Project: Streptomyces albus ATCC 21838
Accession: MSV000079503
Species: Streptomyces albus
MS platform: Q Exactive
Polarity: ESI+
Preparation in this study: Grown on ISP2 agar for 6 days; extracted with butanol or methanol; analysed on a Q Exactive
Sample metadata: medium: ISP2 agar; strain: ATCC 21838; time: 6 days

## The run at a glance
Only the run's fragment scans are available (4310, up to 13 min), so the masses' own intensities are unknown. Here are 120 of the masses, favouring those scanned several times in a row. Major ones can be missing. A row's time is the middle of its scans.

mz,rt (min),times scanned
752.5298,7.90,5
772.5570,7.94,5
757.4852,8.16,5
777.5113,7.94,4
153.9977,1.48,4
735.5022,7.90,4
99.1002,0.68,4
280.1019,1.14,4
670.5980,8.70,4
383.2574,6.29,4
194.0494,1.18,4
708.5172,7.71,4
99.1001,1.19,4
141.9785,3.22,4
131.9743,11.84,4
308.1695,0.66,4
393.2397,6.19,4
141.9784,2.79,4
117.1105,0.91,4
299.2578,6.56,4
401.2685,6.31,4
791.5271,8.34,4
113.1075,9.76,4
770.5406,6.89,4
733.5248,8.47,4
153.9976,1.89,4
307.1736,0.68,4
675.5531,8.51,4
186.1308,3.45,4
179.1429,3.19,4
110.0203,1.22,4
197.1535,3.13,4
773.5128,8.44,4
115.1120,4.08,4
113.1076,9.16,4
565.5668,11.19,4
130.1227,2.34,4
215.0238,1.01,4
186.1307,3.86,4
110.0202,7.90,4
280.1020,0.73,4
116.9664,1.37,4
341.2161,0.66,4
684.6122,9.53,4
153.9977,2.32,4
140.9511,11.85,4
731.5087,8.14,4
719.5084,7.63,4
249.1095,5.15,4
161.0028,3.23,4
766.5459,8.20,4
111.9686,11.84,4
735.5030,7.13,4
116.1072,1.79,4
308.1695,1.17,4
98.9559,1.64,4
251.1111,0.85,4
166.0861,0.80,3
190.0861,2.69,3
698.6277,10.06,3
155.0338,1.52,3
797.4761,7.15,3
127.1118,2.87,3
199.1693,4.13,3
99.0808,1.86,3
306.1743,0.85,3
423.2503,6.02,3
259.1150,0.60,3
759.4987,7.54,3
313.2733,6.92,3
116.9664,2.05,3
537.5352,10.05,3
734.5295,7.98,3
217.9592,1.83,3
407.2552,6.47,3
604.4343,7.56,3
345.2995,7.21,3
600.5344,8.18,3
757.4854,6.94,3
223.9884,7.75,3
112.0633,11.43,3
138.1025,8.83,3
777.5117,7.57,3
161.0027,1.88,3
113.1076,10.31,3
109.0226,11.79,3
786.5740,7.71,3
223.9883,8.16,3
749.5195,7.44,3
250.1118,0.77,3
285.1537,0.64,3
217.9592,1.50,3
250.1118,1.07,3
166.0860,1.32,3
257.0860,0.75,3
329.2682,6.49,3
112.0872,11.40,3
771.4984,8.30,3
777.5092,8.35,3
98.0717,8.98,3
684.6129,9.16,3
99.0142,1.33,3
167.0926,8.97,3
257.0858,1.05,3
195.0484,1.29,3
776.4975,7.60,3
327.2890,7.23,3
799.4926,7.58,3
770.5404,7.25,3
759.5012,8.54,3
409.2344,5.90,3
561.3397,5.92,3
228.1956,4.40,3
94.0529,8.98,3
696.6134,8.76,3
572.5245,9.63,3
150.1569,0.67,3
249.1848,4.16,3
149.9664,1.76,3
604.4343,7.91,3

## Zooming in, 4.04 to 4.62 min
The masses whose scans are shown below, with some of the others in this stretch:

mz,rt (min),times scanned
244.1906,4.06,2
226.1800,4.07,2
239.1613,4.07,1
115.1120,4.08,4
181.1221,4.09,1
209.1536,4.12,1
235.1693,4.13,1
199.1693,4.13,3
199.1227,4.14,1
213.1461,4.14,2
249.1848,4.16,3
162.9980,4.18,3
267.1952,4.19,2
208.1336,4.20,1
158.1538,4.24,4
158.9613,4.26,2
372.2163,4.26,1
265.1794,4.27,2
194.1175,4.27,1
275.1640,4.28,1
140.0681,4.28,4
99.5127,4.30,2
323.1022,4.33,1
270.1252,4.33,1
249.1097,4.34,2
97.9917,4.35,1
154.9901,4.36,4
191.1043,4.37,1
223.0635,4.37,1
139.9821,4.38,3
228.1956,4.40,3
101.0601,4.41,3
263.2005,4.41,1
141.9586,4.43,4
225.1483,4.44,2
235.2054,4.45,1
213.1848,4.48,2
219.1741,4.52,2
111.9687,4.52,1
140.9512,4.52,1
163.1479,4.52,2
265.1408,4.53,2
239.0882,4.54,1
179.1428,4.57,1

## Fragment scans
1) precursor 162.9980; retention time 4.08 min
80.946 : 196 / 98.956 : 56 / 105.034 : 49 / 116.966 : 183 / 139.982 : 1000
Reads as inorganic or metal-containing ion. Estimated probability 0.80.

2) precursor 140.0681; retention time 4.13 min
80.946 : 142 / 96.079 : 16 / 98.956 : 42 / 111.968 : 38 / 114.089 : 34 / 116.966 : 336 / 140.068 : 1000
Reads as inorganic or metal-containing ion. Estimated probability 0.80.

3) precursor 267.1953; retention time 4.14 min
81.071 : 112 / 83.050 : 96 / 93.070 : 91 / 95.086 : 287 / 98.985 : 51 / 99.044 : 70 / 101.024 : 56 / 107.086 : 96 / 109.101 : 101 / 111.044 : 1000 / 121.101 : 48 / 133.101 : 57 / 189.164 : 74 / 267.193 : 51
Composition C16H27O3+; not identified further. Estimated probability 1.00.
Annotated peaks: m/z 81.071 C6H9+ (C10H18O3 lost) | m/z 83.050 C5H7O+ (C11H20O2 lost) | m/z 93.070 C7H9+ (C9H18O3 lost) | m/z 95.086 C7H11+ (C9H16O3 lost) | m/z 99.044 C5H7O2+ (C11H20O lost) | m/z 101.024 C4H5O3+ (C12H22 lost) | m/z 107.086 C8H11+ (C8H16O3 lost) | m/z 109.101 C8H13+ (C8H14O3 lost) | m/z 111.044 C6H7O2+ (C10H20O lost) | m/z 121.101 C9H13+ (C7H14O3 lost) | m/z 133.101 C10H13+ (C6H14O3 lost) | m/z 189.164 C14H21+ (C2H6O3 lost)

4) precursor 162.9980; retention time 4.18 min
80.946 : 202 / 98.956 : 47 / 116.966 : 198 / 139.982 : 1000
Reads as inorganic or metal-containing ion. Estimated probability 0.80.

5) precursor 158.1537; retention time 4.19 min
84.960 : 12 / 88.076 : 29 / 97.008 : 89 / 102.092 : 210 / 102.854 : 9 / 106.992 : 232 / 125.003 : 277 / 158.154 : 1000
Ion C9H20NO+, likely [M+H]+ of C9H19NO; structure open.

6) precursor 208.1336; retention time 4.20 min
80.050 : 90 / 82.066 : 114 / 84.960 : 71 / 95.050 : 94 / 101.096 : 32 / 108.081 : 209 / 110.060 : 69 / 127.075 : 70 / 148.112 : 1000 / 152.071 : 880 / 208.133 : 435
Composition C12H18NO2+; not identified further. Estimated probability 0.99.
Annotated peaks: m/z 80.050 C5H6N+ (C7H12O2 lost) | m/z 82.066 C5H8N+ (C7H10O2 lost) | m/z 95.050 C6H7O+ (C6H11NO lost) | m/z 108.081 C7H10N+ (C5H8O2 lost) | m/z 110.060 C6H8NO+ (C6H10O lost) | m/z 127.075 C7H11O2+ (C5H7N lost) | m/z 148.112 C10H14N+ (C2H4O2 lost) | m/z 152.071 C8H10NO2+ (C4H8 lost) | m/z 208.133 C12H18NO2+ precursor

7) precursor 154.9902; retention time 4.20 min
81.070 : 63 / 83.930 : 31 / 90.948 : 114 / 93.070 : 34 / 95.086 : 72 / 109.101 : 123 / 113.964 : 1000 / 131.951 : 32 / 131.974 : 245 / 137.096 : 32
Probably not a sample metabolite as such: iron adduct ion, FeC4H7N2O+. Estimated probability 0.92.

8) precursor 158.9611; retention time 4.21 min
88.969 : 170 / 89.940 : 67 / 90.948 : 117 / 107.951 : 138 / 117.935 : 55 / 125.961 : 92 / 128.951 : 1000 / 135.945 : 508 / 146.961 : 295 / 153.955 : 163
Reads as inorganic or metal-containing ion. Estimated probability 0.80.

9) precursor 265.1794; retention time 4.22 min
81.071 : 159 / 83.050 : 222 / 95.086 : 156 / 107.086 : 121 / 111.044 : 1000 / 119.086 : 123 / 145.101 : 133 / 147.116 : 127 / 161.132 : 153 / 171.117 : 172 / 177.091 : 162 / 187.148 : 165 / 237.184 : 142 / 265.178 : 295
Composition C16H25O3+; not identified further. Estimated probability 1.00.
Annotated peaks: m/z 81.071 C6H9+ (C10H16O3 lost) | m/z 83.050 C5H7O+ (C11H18O2 lost) | m/z 95.086 C7H11+ (C9H14O3 lost) | m/z 107.086 C8H11+ (C8H14O3 lost) | m/z 111.044 C6H7O2+ (C10H18O lost) | m/z 119.086 C9H11+ (C7H14O3 lost) | m/z 145.101 C11H13+ (C5H12O3 lost) | m/z 147.116 C11H15+ (C5H10O3 lost) | m/z 161.132 C12H17+ (C4H8O3 lost) | m/z 171.117 C13H15+ | m/z 177.091 C11H13O2+ (C5H12O lost) | m/z 187.148 C14H19+ (C2H6O3 lost) | m/z 237.184 C15H25O2+ (CO lost) | m/z 265.178 C16H25O3+ precursor

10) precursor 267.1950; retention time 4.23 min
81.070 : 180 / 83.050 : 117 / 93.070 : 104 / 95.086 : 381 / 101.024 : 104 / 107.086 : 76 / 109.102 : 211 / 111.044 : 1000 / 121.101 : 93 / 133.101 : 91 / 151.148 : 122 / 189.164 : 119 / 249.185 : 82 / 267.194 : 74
Composition C16H27O3+; not identified further. Estimated probability 1.00.
Annotated peaks: m/z 81.070 C6H9+ (C10H18O3 lost) | m/z 83.050 C5H7O+ (C11H20O2 lost) | m/z 93.070 C7H9+ (C9H18O3 lost) | m/z 95.086 C7H11+ (C9H16O3 lost) | m/z 101.024 C4H5O3+ (C12H22 lost) | m/z 107.086 C8H11+ (C8H16O3 lost) | m/z 109.102 C8H13+ (C8H14O3 lost) | m/z 111.044 C6H7O2+ (C10H20O lost) | m/z 121.101 C9H13+ (C7H14O3 lost) | m/z 133.101 C10H13+ (C6H14O3 lost) | m/z 151.148 C11H19+ (C5H8O3 lost) | m/z 189.164 C14H21+ (C2H6O3 lost) | m/z 249.185 C16H25O2+ (H2O lost) | m/z 267.194 C16H27O3+ precursor

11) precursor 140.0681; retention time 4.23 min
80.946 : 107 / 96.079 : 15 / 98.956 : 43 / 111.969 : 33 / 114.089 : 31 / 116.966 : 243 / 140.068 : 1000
Reads as inorganic or metal-containing ion. Estimated probability 0.80.

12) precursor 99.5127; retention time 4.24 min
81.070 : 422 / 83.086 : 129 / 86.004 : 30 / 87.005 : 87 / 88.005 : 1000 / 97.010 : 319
No annotation.

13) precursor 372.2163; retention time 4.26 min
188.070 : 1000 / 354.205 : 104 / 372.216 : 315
Composition C22H30NO4+; not identified further. Estimated probability 0.93.
Annotated peaks: m/z 188.070 C11H10NO2+ (C11H20O2 lost) | m/z 372.216 C22H30NO4+ precursor

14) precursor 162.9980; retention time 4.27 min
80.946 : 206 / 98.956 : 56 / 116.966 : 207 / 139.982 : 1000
Reads as inorganic or metal-containing ion. Estimated probability 0.80.

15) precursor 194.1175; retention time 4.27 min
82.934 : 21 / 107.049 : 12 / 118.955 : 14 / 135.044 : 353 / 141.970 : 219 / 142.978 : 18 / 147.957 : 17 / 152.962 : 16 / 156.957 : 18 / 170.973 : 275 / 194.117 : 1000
Tentative composition C11H16NO2+. This scan alone may not settle the call.

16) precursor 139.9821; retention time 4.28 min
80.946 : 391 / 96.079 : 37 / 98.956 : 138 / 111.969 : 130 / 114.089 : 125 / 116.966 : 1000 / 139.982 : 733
Reads as inorganic or metal-containing ion. Estimated probability 0.80.

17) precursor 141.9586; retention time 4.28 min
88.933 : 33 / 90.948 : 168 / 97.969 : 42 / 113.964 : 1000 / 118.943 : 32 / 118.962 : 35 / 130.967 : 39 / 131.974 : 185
Reads as inorganic or metal-containing ion. Estimated probability 0.80.

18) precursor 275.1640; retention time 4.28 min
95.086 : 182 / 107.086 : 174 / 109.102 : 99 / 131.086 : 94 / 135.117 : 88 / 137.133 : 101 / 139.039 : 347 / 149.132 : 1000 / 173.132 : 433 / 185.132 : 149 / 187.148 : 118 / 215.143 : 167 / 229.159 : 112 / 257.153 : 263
Composition C17H23O3+; not identified further. Estimated probability 0.99.
Annotated peaks: m/z 95.086 C7H11+ (C10H12O3 lost) | m/z 107.086 C8H11+ (C9H12O3 lost) | m/z 109.102 C8H13+ (C9H10O3 lost) | m/z 131.086 C10H11+ (C7H12O3 lost) | m/z 135.117 C10H15+ (C7H8O3 lost) | m/z 137.133 C10H17+ (C7H6O3 lost) | m/z 139.039 C7H7O3+ (C10H16 lost) | m/z 149.132 C11H17+ (C6H6O3 lost) | m/z 173.132 C13H17+ (C4H6O3 lost) | m/z 185.132 C14H17+ (C3H6O3 lost) | m/z 187.148 C14H19+ (C3H4O3 lost) | m/z 215.143 C15H19O+ (C2H4O2 lost) | m/z 229.159 C16H21O+ (CH2O2 lost)

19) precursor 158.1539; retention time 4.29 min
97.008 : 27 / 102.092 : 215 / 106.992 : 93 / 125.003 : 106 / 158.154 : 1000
Ion C9H20NO+, likely [M+H]+ of C9H19NO; structure open.

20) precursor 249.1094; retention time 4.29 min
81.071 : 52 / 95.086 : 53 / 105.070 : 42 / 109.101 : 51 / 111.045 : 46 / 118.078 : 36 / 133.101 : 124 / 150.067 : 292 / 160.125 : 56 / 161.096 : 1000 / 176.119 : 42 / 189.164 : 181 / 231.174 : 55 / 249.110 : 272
Tentative composition C12H18NaO4+. This spectrum alone may not be enough to confirm it. Estimated probability 0.80.
Annotated peaks: m/z 81.071 C6H9+ (C6H9NaO4 lost) | m/z 95.086 C7H11+ (C5H7NaO4 lost) | m/z 105.070 C8H9+ (C4H9NaO4 lost) | m/z 109.101 C8H13+ (C4H5NaO4 lost) | m/z 111.045 C6H7O2+ (C6H11NaO2 lost) | m/z 133.101 C10H13+ (C2H5NaO4 lost) | m/z 150.067 C9H10O2+• | m/z 161.096 C11H13O+ | m/z 249.110 C12H18NaO4+ precursor

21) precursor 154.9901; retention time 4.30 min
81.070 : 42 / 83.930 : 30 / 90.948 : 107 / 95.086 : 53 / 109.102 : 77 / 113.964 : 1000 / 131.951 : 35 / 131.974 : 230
Probably not a sample metabolite as such: iron adduct ion, FeC4H7N2O+. Estimated probability 0.92.

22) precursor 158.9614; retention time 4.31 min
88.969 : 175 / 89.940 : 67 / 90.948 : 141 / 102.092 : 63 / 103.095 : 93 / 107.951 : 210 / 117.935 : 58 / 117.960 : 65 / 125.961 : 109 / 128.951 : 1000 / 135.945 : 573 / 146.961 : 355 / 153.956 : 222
Reads as salt cluster ion. Estimated probability 0.80.

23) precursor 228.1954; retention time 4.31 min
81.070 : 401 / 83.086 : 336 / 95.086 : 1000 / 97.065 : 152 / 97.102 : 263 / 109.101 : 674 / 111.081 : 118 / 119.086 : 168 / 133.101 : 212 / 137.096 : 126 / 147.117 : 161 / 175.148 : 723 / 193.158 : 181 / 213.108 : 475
Composition C13H26NO2+; not identified further. Estimated probability 1.00. Class: Fatty Acyls.
Annotated peaks: m/z 81.070 C6H9+ (C7H17NO2 lost) | m/z 83.086 C6H11+ (C7H15NO2 lost) | m/z 95.086 C7H11+ (C6H15NO2 lost) | m/z 97.065 C6H9O+ (C7H17NO lost) | m/z 97.102 C7H13+ (C6H13NO2 lost) | m/z 109.101 C8H13+ (C5H13NO2 lost) | m/z 111.081 C7H11O+ (C6H15NO lost) | m/z 119.086 C9H11+ | m/z 133.101 C10H13+ | m/z 147.117 C11H15+ | m/z 175.148 C13H19+ (2 H2O + NH3 lost) | m/z 193.158 C13H21O+ (H2O + NH3 lost)

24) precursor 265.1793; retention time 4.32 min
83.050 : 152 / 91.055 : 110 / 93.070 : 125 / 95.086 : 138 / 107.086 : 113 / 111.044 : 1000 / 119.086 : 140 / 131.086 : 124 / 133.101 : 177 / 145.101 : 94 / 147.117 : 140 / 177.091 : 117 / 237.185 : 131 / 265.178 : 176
Composition C16H25O3+; not identified further. Estimated probability 1.00.
Annotated peaks: m/z 83.050 C5H7O+ (C11H18O2 lost) | m/z 91.055 C7H7+ (C9H18O3 lost) | m/z 93.070 C7H9+ (C9H16O3 lost) | m/z 95.086 C7H11+ (C9H14O3 lost) | m/z 107.086 C8H11+ (C8H14O3 lost) | m/z 111.044 C6H7O2+ (C10H18O lost) | m/z 119.086 C9H11+ (C7H14O3 lost) | m/z 131.086 C10H11+ (C6H14O3 lost) | m/z 133.101 C10H13+ (C6H12O3 lost) | m/z 145.101 C11H13+ (C5H12O3 lost) | m/z 147.117 C11H15+ (C5H10O3 lost) | m/z 177.091 C11H13O2+ (C5H12O lost) | m/z 237.185 C15H25O2+ (CO lost) | m/z 265.178 C16H25O3+ precursor

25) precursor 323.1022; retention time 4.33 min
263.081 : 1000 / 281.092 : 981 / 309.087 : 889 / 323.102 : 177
[M+H]+ of C18H14N2O4; best candidate, uncertain: COC(=O)c1cc2c([nH]c3ccccc32)c(-c2ccc(CO)o2)n1. Estimated probability 0.64.
Annotated peaks: m/z 263.081 C16H11N2O2+ (C2H4O2 lost) | m/z 281.092 C16H13N2O3+ (C2H2O lost) | m/z 309.087 C17H13N2O4+ (CH2 lost) | m/z 323.102 C18H15N2O4+ precursor
Chance of each structure for C18H14N2O4 [M+H]+: 0.64 COC(=O)c1cc2c([nH]c3ccccc32)c(-c2ccc(CO)o2)n1 | 0.36 none of these

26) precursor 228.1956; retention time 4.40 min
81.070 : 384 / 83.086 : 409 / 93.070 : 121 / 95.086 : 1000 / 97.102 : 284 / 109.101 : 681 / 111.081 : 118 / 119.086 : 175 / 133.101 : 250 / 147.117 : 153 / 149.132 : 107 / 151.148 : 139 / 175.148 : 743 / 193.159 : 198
Composition C13H26NO2+; not identified further. Estimated probability 1.00. Class: Fatty Acyls.
Annotated peaks: m/z 81.070 C6H9+ (C7H17NO2 lost) | m/z 83.086 C6H11+ (C7H15NO2 lost) | m/z 93.070 C7H9+ | m/z 95.086 C7H11+ (C6H15NO2 lost) | m/z 97.102 C7H13+ (C6H13NO2 lost) | m/z 109.101 C8H13+ (C5H13NO2 lost) | m/z 111.081 C7H11O+ (C6H15NO lost) | m/z 119.086 C9H11+ | m/z 133.101 C10H13+ | m/z 147.117 C11H15+ | m/z 149.132 C11H17+ | m/z 151.148 C11H19+ (C2H7NO2 lost) | m/z 175.148 C13H19+ (2 H2O + NH3 lost) | m/z 193.159 C13H21O+ (H2O + NH3 lost)

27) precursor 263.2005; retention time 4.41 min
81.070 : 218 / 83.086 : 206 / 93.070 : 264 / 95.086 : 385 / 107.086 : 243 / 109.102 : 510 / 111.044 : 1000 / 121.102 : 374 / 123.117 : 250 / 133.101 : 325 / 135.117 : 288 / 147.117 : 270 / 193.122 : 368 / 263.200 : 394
Composition C17H27O2+; not identified further. Estimated probability 0.99.
Annotated peaks: m/z 81.070 C6H9+ (C11H18O2 lost) | m/z 83.086 C6H11+ (C11H16O2 lost) | m/z 93.070 C7H9+ (C10H18O2 lost) | m/z 95.086 C7H11+ (C10H16O2 lost) | m/z 107.086 C8H11+ (C9H16O2 lost) | m/z 109.102 C8H13+ (C9H14O2 lost) | m/z 111.044 C6H7O2+ (C11H20 lost) | m/z 121.102 C9H13+ (C8H14O2 lost) | m/z 123.117 C9H15+ (C8H12O2 lost) | m/z 133.101 C10H13+ (C7H14O2 lost) | m/z 135.117 C10H15+ (C7H12O2 lost) | m/z 147.117 C11H15+ (C6H12O2 lost) | m/z 193.122 C12H17O2+ (C5H10 lost) | m/z 263.200 C17H27O2+ precursor

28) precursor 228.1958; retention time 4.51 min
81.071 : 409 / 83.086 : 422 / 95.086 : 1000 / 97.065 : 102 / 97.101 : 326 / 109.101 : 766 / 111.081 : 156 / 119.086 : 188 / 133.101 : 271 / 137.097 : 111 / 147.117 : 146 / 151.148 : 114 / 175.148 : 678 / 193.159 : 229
Composition C13H26NO2+; not identified further. Estimated probability 1.00. Class: Fatty Acyls.
Annotated peaks: m/z 81.071 C6H9+ (C7H17NO2 lost) | m/z 83.086 C6H11+ (C7H15NO2 lost) | m/z 95.086 C7H11+ (C6H15NO2 lost) | m/z 97.065 C6H9O+ (C7H17NO lost) | m/z 97.101 C7H13+ (C6H13NO2 lost) | m/z 109.101 C8H13+ (C5H13NO2 lost) | m/z 111.081 C7H11O+ (C6H15NO lost) | m/z 119.086 C9H11+ | m/z 133.101 C10H13+ | m/z 147.117 C11H15+ | m/z 151.148 C11H19+ (C2H7NO2 lost) | m/z 175.148 C13H19+ (2 H2O + NH3 lost) | m/z 193.159 C13H21O+ (H2O + NH3 lost)

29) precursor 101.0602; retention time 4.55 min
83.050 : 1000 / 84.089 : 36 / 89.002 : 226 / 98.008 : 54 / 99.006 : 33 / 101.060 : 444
Tentative composition C5H9O2+. May be an in-source fragment. Estimated probability 0.89.
Annotated peaks: m/z 83.050 C5H7O+ (H2O lost) | m/z 101.060 C5H9O2+ precursor

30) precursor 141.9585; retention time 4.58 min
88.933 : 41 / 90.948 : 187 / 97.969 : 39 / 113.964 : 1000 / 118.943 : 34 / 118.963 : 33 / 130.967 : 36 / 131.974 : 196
Reads as inorganic or metal-containing ion. Estimated probability 0.80.

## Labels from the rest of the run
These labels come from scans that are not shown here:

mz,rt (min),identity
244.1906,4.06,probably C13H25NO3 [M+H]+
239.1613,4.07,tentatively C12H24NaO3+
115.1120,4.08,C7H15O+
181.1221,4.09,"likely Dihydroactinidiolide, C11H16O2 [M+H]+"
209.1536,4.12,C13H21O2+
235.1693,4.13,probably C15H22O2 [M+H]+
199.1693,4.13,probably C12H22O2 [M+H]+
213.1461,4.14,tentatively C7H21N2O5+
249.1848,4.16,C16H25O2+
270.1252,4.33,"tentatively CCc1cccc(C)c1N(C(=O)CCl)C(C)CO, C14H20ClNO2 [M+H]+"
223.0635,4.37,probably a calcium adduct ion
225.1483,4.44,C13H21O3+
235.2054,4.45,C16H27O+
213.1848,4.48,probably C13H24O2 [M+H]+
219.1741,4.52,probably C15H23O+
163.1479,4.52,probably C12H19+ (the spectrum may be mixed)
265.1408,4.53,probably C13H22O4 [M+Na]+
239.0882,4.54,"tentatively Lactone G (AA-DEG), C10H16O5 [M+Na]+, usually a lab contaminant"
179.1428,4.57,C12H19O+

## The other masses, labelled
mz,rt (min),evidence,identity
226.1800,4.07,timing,probably [M+H-H2O]+ of the molecule that gives 244.1906 (C13H25NO3)
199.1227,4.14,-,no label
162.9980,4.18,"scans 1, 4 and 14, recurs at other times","probably an inorganic or metal-containing ion (perhaps background, or a peak's tail)"
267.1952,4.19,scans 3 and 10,C16H27O3+
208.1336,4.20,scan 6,C12H18NO2+
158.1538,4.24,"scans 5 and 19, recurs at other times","probably C9H19NO [M+H]+ (perhaps background, or a peak's tail)"
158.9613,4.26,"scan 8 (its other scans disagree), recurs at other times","probably an inorganic or metal-containing ion (perhaps background, or a peak's tail)"
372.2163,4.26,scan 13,C22H30NO4+
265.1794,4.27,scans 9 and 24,C16H25O3+
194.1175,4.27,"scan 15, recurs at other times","tentatively C11H16NO2+ (perhaps background, or a peak's tail)"
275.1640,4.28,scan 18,C17H23O3+
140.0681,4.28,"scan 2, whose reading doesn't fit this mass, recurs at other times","no label (perhaps background, or a peak's tail)"
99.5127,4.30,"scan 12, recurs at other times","no label (perhaps background, or a peak's tail)"
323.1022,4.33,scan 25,"tentatively COC(=O)c1cc2c([nH]c3ccccc32)c(-c2ccc(CO)o2)n1, C18H14N2O4 [M+H]+"
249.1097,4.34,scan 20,tentatively C12H18NaO4+
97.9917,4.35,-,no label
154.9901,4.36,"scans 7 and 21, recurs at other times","probably an iron adduct ion (perhaps background, or a peak's tail)"
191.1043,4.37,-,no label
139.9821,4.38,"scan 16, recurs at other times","probably an inorganic or metal-containing ion (perhaps background, or a peak's tail)"
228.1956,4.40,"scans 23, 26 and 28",C13H26NO2+
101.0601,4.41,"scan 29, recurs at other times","tentatively C5H9O2+ (perhaps background, or a peak's tail)"
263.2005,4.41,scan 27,C17H27O2+
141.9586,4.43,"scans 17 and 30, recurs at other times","probably an inorganic or metal-containing ion (perhaps background, or a peak's tail)"
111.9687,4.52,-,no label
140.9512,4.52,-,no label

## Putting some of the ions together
- At 4.06 min, 2 masses probably come from one molecule, C13H25NO3: 244.1906 [M+H]+ and 226.1800 [M+H-H2O]+.